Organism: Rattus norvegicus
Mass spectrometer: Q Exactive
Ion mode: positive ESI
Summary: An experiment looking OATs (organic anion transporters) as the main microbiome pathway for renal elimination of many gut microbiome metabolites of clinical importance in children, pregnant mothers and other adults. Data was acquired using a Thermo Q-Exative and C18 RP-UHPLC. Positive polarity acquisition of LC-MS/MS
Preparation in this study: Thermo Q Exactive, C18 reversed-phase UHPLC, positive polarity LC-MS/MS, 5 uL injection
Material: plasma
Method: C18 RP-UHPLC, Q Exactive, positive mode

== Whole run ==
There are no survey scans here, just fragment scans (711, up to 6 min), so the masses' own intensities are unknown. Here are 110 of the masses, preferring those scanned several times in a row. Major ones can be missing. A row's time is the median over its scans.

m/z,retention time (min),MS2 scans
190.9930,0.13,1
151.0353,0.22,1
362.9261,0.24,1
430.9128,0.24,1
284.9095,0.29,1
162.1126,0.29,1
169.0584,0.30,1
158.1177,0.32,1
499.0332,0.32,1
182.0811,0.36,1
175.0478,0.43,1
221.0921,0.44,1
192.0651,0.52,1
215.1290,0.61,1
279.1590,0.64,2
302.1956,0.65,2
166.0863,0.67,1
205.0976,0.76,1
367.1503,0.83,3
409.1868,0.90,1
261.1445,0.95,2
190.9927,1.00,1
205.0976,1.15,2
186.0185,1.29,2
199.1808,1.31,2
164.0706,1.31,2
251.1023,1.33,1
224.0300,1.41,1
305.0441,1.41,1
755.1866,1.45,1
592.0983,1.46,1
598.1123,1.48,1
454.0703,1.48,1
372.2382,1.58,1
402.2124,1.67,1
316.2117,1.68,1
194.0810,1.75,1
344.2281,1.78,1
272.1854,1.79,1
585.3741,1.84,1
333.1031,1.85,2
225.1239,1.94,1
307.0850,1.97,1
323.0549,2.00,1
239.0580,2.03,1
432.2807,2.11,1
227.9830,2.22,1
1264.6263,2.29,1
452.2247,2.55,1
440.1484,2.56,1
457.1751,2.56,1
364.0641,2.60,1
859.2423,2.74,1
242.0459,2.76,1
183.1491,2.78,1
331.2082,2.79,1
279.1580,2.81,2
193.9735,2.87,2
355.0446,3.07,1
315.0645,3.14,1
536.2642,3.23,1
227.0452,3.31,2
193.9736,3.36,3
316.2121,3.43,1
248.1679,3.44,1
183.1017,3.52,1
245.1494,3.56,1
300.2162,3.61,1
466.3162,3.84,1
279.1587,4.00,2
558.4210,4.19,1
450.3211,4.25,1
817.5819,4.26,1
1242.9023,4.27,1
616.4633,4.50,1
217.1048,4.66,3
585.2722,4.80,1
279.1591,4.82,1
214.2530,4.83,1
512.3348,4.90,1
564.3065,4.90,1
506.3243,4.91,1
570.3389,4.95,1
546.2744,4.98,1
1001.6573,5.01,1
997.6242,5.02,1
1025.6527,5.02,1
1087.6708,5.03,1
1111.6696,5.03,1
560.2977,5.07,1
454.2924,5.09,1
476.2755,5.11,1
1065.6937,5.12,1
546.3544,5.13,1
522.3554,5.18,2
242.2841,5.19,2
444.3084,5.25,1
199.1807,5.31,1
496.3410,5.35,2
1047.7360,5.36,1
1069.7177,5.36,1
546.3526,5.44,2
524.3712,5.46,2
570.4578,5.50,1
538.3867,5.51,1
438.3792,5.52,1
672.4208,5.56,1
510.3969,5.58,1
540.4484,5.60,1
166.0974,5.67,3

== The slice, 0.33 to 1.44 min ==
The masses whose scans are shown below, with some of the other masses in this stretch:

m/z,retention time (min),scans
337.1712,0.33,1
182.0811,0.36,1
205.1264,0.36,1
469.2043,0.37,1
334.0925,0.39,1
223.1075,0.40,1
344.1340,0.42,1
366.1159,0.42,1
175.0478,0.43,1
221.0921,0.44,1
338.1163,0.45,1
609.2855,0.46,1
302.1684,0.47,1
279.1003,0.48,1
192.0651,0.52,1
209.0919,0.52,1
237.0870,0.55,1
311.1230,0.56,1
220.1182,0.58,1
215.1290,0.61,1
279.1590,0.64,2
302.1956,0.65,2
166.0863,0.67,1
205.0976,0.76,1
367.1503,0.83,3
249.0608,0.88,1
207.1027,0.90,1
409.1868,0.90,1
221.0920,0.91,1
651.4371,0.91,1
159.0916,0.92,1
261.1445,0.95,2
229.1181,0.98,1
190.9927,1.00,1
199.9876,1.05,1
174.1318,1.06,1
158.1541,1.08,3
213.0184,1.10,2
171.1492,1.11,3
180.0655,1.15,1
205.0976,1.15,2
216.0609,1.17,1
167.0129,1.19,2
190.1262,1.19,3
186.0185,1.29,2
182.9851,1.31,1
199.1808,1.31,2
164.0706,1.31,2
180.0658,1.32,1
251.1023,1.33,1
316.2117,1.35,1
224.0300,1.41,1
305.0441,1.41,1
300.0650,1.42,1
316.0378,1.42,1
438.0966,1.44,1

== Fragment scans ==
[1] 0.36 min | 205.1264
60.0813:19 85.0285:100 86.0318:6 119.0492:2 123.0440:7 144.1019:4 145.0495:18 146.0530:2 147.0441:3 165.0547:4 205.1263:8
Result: Composition C9H18NO4+; not identified further. The selected precursor is its M+1 isotope peak. (p = 0.98)

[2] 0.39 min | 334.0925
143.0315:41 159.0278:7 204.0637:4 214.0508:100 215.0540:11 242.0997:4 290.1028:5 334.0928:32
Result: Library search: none. Tentative formulas, best first: C11H21NNaO7S+, score 0.20.

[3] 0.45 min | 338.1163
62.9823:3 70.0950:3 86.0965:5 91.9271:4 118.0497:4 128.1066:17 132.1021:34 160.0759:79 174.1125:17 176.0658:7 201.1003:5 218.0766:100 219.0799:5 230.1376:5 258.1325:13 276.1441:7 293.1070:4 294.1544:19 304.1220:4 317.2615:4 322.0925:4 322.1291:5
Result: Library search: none. Tentative formulas, best first: C15H20N3O4S+, score 0.17. Small ions: 174.1125 C8H16NO3+, 132.1021 C6H14NO2+, 128.1066 C7H14NO+.

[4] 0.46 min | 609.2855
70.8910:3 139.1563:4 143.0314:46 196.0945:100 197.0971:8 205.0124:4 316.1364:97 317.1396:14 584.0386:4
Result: Ion formula probably C24H46N2NaO14+. (p = 0.73).
Peak formulas, by exact mass:
  316.1364: C12H23NNaO7+
  196.0945: C8H15NNaO3+
  143.0314: C4H8NaO4+

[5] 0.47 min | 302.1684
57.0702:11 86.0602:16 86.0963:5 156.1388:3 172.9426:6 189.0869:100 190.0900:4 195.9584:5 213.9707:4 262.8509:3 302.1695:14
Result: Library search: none. Formula: undetermined. Small ions: 86.0602 C4H8NO+, 57.0702 C4H9+.

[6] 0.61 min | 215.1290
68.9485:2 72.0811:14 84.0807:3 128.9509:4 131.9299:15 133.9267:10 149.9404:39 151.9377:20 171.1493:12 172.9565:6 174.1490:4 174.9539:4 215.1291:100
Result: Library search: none. Formula: undetermined. Small ions: 84.0807 C5H10N+, 72.0811 C4H10N+.

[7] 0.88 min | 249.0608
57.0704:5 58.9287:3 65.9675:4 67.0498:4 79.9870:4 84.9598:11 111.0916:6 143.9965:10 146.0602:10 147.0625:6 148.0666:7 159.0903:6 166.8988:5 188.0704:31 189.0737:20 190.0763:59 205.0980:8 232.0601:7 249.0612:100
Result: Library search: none. Formula: undetermined. Small ions: 57.0704 C4H9+.

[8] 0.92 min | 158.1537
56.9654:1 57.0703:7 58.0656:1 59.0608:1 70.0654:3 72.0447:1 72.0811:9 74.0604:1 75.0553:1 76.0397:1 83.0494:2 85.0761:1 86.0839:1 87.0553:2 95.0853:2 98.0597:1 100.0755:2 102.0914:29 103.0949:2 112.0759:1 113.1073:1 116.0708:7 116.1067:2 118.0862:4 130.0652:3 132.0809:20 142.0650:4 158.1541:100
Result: Composition C9H20NO+; not identified further. (p = 0.93).
Peak formulas, by exact mass:
  158.1541: precursor
  116.1067: C6H14NO+ (C3H6 lost)
  102.0914: C5H12NO+ (C4H8 lost)
  100.0755: C5H10NO+ (C4H10 lost)
  95.0853: C7H11+
  83.0494: C5H7O+
  72.0811: C4H10N+ (C5H10O lost)
  72.0447: C3H6NO+ (C6H14 lost)
  70.0654: C4H8N+ (C5H12O lost)
  57.0703: C4H9+ (C5H11NO lost)

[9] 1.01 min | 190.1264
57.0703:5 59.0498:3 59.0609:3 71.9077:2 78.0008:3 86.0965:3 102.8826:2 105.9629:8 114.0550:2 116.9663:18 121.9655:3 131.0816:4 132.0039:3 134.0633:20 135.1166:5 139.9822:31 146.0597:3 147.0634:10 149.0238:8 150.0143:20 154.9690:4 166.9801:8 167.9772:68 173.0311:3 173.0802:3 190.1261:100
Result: Ion formula probably C9H20NOS+. The call may need more than this one scan. Much of the strong signal is not assigned to this ion.

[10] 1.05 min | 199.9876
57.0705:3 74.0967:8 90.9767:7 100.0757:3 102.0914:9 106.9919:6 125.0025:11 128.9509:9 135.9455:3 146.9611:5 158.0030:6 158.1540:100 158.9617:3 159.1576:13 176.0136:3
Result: Reads as inorganic or metal-containing ion. (p = 0.80)

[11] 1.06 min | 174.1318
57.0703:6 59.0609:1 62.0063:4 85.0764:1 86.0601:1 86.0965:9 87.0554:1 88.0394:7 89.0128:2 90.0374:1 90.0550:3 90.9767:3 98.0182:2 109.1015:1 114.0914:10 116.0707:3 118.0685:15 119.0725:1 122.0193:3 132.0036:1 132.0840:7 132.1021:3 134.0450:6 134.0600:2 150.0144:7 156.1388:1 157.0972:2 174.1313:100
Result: Ion C9H20NS+, likely [M+H]+ of C9H19NS; structure open.

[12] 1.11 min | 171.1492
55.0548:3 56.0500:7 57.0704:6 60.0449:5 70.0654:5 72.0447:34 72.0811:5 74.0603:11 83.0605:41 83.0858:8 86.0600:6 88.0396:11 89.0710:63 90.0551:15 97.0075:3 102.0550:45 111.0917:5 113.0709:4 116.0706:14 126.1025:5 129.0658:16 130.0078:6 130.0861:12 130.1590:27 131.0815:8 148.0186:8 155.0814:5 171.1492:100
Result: Ion formula probably C9H19N2O+. The call may need more than this one scan. (p = 0.80).
Peak formulas, by exact mass:
  171.1492: precursor
  113.0709: C5H9N2O+ (C4H10 lost)
  111.0917: C6H11N2+ (C3H8O lost)
  89.0710: C3H9N2O+ (C6H10 lost)
  86.0600: C4H8NO+ (C5H11N lost)
  83.0858: C6H11+ (C3H8N2O lost)
  83.0605: C4H7N2+ (C5H12O lost)
  74.0603: C3H8NO+ (C6H11N lost)
  72.0811: C4H10N+ (C5H9NO lost)
  72.0447: C3H6NO+ (C6H13N lost)
  70.0654: C4H8N+ (C5H11NO lost)
  60.0449: C2H6NO+ (C7H13N lost)
  57.0704: C4H9+ (C5H10N2O lost)
  56.0500: C3H6N+ (C6H13NO lost)
  55.0548: C4H7+ (C5H12N2O lost)
Chance of each structure for C9H18N2O [M+H]+:
  3-Cyclohexyl-1,1-dimethylurea, CN(C)C(=O)NC1CCCCC1 (0.21)
  not listed (0.79)

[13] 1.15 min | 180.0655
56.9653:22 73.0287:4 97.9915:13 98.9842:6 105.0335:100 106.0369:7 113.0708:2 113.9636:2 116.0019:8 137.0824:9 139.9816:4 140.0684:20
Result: Composition C9H10NO3+; not identified further. (p = 1.00). Likely class: Benzene and substituted derivatives.
Peak formulas, by exact mass:
  105.0335: C7H5O+ (C2H5NO2 lost)
  73.0287: C3H5O2+ (C6H5NO lost)

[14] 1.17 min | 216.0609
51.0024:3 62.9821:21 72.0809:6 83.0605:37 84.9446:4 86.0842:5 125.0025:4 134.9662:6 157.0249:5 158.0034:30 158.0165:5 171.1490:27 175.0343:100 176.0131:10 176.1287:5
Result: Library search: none. Formula: undetermined. Small ions: 83.0605 C4H7N2+.

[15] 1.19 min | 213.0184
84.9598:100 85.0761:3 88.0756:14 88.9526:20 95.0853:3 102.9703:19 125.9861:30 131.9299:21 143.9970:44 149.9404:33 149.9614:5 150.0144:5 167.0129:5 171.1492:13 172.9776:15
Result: Reads as inorganic or metal-containing ion. This scan alone may not settle the call. (p = 0.78)

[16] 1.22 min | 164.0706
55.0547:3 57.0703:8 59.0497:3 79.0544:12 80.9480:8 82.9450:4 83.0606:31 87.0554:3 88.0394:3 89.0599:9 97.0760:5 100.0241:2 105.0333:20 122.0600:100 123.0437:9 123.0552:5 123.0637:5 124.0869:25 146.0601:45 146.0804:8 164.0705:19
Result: Ion C9H10NO2+, likely [M+H]+ of C9H9NO2; structure open. (p = 0.85).
Peak formulas, by exact mass:
  164.0705: precursor
  146.0601: C9H8NO+ (H2O lost)
  123.0437: C7H7O2+ (C2H3N lost)
  122.0600: C7H8NO+ (C2H2O lost)
  105.0333: C7H5O+ (C2H5NO lost)
  79.0544: C6H7+ (C3H3NO2 lost)
Chance of each structure for C9H9NO2 [M+H]+:
  N-acetylbenzamide, CC(=O)NC(=O)c1ccccc1 (0.10)
  3-hydroxy-3-methyloxindole, CC1(O)C(=O)Nc2ccccc21 (0.05)
  not listed (0.85)

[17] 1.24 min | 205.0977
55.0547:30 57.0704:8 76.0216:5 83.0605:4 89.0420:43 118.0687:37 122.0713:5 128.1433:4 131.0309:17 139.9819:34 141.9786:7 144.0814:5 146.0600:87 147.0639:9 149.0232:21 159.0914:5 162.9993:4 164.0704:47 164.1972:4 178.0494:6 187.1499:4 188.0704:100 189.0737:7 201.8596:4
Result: Composition C11H13N2O2+; not identified further. (p = 1.00).
Peak formulas, by exact mass:
  188.0704: C11H10NO2+ (NH3 lost)
  164.0704: C9H10NO2+ (C2H3N lost)
  159.0914: C10H11N2+ (CH2O2 lost)
  146.0600: C9H8NO+ (C2H5NO lost)
  144.0814: C10H10N+ (CH3NO2 lost)
  83.0605: C4H7N2+ (C7H6O2 lost)
  57.0704: C4H9+ (C7H4N2O2 lost)
  55.0547: C4H7+ (C7H6N2O2 lost)

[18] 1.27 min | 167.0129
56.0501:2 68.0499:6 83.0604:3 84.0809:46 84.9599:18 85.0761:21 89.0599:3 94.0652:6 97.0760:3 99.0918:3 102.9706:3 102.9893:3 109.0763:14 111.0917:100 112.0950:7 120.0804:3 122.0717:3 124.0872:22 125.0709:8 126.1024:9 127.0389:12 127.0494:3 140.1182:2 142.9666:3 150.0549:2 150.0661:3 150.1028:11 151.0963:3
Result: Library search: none. Formula: undetermined.

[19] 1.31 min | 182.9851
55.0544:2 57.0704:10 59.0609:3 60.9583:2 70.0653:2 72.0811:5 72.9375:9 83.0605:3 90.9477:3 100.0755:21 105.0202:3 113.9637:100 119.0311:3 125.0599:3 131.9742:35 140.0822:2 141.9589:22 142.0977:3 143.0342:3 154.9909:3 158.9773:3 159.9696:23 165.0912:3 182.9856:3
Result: Reads as inorganic or metal-containing ion. (p = 0.80)

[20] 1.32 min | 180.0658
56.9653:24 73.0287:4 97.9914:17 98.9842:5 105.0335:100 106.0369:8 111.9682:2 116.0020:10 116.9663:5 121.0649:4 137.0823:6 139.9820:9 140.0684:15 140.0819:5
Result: Composition C9H10NO3+; not identified further. (p = 1.00).
Peak formulas, by exact mass:
  121.0649: C8H9O+ (CHNO2 lost)
  105.0335: C7H5O+ (C2H5NO2 lost)
  73.0287: C3H5O2+ (C6H5NO lost)

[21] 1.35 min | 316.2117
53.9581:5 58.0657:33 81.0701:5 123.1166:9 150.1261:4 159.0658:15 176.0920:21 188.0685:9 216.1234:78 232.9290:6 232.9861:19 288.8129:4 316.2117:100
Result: Ion C16H30NO5+, likely [M+H]+ of C16H29NO5; structure open. (p = 0.79).
Peak formulas, by exact mass:
  316.2117: precursor
  216.1234: C10H18NO4+ (C6H12O lost)
  176.0920: C7H14NO4+ (C9H16O lost)
  159.0658: C7H11O4+ (C9H19NO lost)
  123.1166: C9H15+ (C7H15NO5 lost)
  81.0701: C6H9+
  58.0657: C3H8N+
Chance of each structure for C16H29NO5 [M+H]+:
  C=C(CC(=O)OC)OOCCN1C(C)(C)CC(O)CC1(C)C (0.10)
  COC(=O)CCC(=O)OCCN1C(C)(C)CC(O)CC1(C)C (0.10)
  COC(=O)CCC(=O)OCCN1C(C)(C)CCC(O)C1(C)C (0.04)
  not listed (0.76)

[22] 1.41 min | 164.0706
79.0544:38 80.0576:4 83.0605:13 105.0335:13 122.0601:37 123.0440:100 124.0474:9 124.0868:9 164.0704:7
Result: Composition C9H10NO2+; not identified further. (p = 0.98).
Peak formulas, by exact mass:
  164.0704: precursor
  123.0440: C7H7O2+ (C2H3N lost)
  122.0601: C7H8NO+ (C2H2O lost)
  105.0335: C7H5O+ (C2H5NO lost)
  79.0544: C6H7+ (C3H3NO2 lost)

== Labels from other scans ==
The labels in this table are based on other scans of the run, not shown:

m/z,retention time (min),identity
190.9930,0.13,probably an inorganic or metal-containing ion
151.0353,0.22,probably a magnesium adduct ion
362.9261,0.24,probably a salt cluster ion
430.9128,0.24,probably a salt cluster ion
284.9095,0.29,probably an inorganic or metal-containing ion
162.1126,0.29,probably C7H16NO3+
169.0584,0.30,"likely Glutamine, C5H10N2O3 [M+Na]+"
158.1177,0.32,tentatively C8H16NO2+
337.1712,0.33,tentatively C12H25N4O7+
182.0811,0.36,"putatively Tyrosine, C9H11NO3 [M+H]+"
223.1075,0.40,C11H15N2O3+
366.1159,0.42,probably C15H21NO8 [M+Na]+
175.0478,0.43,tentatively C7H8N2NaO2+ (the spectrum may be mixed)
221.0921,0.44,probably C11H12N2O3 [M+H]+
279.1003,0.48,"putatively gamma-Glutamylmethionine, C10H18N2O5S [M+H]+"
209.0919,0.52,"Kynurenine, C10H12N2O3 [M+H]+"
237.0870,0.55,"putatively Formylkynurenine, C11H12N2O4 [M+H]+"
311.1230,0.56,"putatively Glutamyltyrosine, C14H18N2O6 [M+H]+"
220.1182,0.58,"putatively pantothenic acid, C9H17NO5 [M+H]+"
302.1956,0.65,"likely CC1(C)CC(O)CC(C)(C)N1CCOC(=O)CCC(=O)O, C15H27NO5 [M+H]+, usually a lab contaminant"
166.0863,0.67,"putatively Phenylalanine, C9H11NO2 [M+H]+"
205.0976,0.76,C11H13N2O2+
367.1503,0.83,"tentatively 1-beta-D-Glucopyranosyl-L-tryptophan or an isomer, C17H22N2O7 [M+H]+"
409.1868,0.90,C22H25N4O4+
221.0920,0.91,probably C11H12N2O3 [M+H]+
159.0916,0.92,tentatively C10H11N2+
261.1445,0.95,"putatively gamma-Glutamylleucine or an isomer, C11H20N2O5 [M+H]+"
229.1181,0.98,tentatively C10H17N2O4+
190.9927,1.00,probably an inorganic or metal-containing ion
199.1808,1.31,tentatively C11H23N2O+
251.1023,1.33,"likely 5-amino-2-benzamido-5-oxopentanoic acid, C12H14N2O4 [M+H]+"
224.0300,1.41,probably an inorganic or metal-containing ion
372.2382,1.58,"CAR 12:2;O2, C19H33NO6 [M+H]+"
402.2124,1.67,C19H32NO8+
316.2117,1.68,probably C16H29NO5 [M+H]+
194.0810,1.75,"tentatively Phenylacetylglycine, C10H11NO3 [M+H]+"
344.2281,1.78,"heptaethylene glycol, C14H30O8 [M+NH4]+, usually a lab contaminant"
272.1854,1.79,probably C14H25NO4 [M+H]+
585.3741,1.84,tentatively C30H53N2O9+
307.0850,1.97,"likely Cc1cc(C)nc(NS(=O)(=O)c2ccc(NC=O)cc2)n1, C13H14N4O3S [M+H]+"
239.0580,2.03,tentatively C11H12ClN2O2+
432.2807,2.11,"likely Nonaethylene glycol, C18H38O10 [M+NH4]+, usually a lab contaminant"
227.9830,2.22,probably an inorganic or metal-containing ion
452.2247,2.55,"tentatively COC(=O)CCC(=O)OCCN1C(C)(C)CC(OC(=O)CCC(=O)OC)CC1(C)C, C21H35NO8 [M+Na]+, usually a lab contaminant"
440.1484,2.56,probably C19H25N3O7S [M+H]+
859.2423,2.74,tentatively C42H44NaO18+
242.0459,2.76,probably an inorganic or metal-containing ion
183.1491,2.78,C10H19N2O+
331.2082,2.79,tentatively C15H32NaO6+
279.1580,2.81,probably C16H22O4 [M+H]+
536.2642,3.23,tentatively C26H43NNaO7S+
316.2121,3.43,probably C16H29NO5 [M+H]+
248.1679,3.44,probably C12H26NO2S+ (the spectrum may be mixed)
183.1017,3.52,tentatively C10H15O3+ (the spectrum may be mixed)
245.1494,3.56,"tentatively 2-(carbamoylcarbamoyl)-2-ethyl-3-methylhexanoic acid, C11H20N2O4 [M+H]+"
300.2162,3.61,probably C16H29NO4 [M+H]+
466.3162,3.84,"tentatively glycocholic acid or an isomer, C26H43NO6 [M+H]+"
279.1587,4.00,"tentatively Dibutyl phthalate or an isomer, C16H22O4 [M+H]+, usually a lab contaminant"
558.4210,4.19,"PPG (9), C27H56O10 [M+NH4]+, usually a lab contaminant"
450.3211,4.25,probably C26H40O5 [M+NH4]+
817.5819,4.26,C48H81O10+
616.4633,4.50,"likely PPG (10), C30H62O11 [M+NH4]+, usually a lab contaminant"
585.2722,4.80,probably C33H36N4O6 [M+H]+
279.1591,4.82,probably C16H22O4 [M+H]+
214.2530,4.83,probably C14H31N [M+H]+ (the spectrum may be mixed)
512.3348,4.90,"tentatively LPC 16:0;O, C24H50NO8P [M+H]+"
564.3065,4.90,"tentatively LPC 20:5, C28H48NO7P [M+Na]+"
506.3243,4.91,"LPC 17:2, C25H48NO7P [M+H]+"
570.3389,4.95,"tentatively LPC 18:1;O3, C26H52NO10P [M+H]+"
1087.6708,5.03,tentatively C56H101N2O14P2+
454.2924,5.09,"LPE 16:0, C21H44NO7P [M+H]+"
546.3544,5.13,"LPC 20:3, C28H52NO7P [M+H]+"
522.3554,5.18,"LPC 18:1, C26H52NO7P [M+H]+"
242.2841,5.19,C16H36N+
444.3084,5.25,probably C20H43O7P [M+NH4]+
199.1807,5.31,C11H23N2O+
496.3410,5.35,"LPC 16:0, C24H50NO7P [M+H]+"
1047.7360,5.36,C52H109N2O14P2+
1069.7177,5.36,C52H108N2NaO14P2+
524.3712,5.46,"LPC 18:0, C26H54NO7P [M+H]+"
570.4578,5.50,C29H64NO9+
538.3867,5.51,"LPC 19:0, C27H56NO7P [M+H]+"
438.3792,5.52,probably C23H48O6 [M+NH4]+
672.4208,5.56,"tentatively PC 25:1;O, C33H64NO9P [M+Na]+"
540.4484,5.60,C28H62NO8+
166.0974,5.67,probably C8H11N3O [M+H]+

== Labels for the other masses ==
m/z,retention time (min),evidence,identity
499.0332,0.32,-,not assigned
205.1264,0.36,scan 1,perhaps an isotope peak of C9H18NO4+
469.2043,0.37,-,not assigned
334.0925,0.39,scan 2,not assigned
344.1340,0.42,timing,probably [M+H]+ of the molecule that gives 366.1159 (C15H21NO8)
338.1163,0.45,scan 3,not assigned
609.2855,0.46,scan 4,tentatively C24H46N2NaO14+
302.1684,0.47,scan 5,not assigned
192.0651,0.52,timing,probably [M+H-NH3]+ of the molecule that gives 209.0919 (Kynurenine)
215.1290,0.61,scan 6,not assigned
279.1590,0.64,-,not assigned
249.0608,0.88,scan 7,not assigned
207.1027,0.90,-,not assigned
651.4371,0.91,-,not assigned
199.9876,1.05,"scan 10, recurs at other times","probably an inorganic or metal-containing ion (perhaps background, or a peak's tail)"
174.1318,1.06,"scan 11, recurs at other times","probably C9H19NS [M+H]+ (perhaps background, or a peak's tail)"
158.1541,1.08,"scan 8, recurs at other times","C9H20NO+ (perhaps background, or a peak's tail)"
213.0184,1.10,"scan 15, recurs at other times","probably an inorganic or metal-containing ion (perhaps background, or a peak's tail)"
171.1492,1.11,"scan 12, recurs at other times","tentatively C9H19N2O+ (perhaps background, or a peak's tail)"
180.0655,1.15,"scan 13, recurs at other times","C9H10NO3+ (perhaps background, or a peak's tail)"
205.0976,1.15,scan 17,C11H13N2O2+
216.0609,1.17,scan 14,not assigned
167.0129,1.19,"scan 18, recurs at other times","not assigned (perhaps background, or a peak's tail)"
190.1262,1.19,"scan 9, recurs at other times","tentatively C9H20NOS+ (the spectrum may be mixed) (perhaps background, or a peak's tail)"
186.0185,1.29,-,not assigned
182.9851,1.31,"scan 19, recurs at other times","probably an inorganic or metal-containing ion (perhaps background, or a peak's tail)"
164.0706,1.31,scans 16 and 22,probably C9H9NO2 [M+H]+
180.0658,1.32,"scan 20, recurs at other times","C9H10NO3+ (perhaps background, or a peak's tail)"
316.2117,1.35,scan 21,probably C16H29NO5 [M+H]+
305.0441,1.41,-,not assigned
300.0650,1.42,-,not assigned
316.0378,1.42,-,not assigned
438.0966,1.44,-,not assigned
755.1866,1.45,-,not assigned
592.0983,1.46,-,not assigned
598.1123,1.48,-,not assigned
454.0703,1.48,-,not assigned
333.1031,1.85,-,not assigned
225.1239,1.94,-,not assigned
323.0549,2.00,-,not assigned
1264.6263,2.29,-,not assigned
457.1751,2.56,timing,probably [M+NH4]+ of the molecule that gives 440.1484 (C19H25N3O7S)
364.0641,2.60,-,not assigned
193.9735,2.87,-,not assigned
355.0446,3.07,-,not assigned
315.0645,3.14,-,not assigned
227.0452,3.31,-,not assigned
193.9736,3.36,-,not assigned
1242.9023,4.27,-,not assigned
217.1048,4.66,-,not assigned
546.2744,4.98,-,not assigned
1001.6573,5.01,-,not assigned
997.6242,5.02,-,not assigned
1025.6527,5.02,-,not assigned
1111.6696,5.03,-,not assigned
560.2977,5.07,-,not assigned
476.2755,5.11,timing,probably [M+Na]+ of the molecule that gives 454.2924 (LPE 16:0)
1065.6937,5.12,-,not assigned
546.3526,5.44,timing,probably [M+Na]+ of the molecule that gives 524.3712 (LPC 18:0)
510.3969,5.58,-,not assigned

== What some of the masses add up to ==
- At 0.42 min, 2 masses probably come from one molecule, C15H21NO8: 366.1159 [M+Na]+ and 344.1340 [M+H]+.
- At 0.52 min, 2 masses probably come from one molecule, Kynurenine (C10H12N2O3): 209.0919 [M+H]+ and 192.0651 [M+H-NH3]+.
- At 2.56 min, 2 masses probably come from one molecule, C19H25N3O7S: 440.1484 [M+H]+ and 457.1751 [M+NH4]+.
- At 5.09 min, 2 masses probably come from one molecule, LPE 16:0 (C21H44NO7P): 454.2924 [M+H]+ and 476.2755 [M+Na]+.
- At 5.46 min, 2 masses probably come from one molecule, LPC 18:0 (C26H54NO7P): 524.3712 [M+H]+ and 546.3526 [M+Na]+.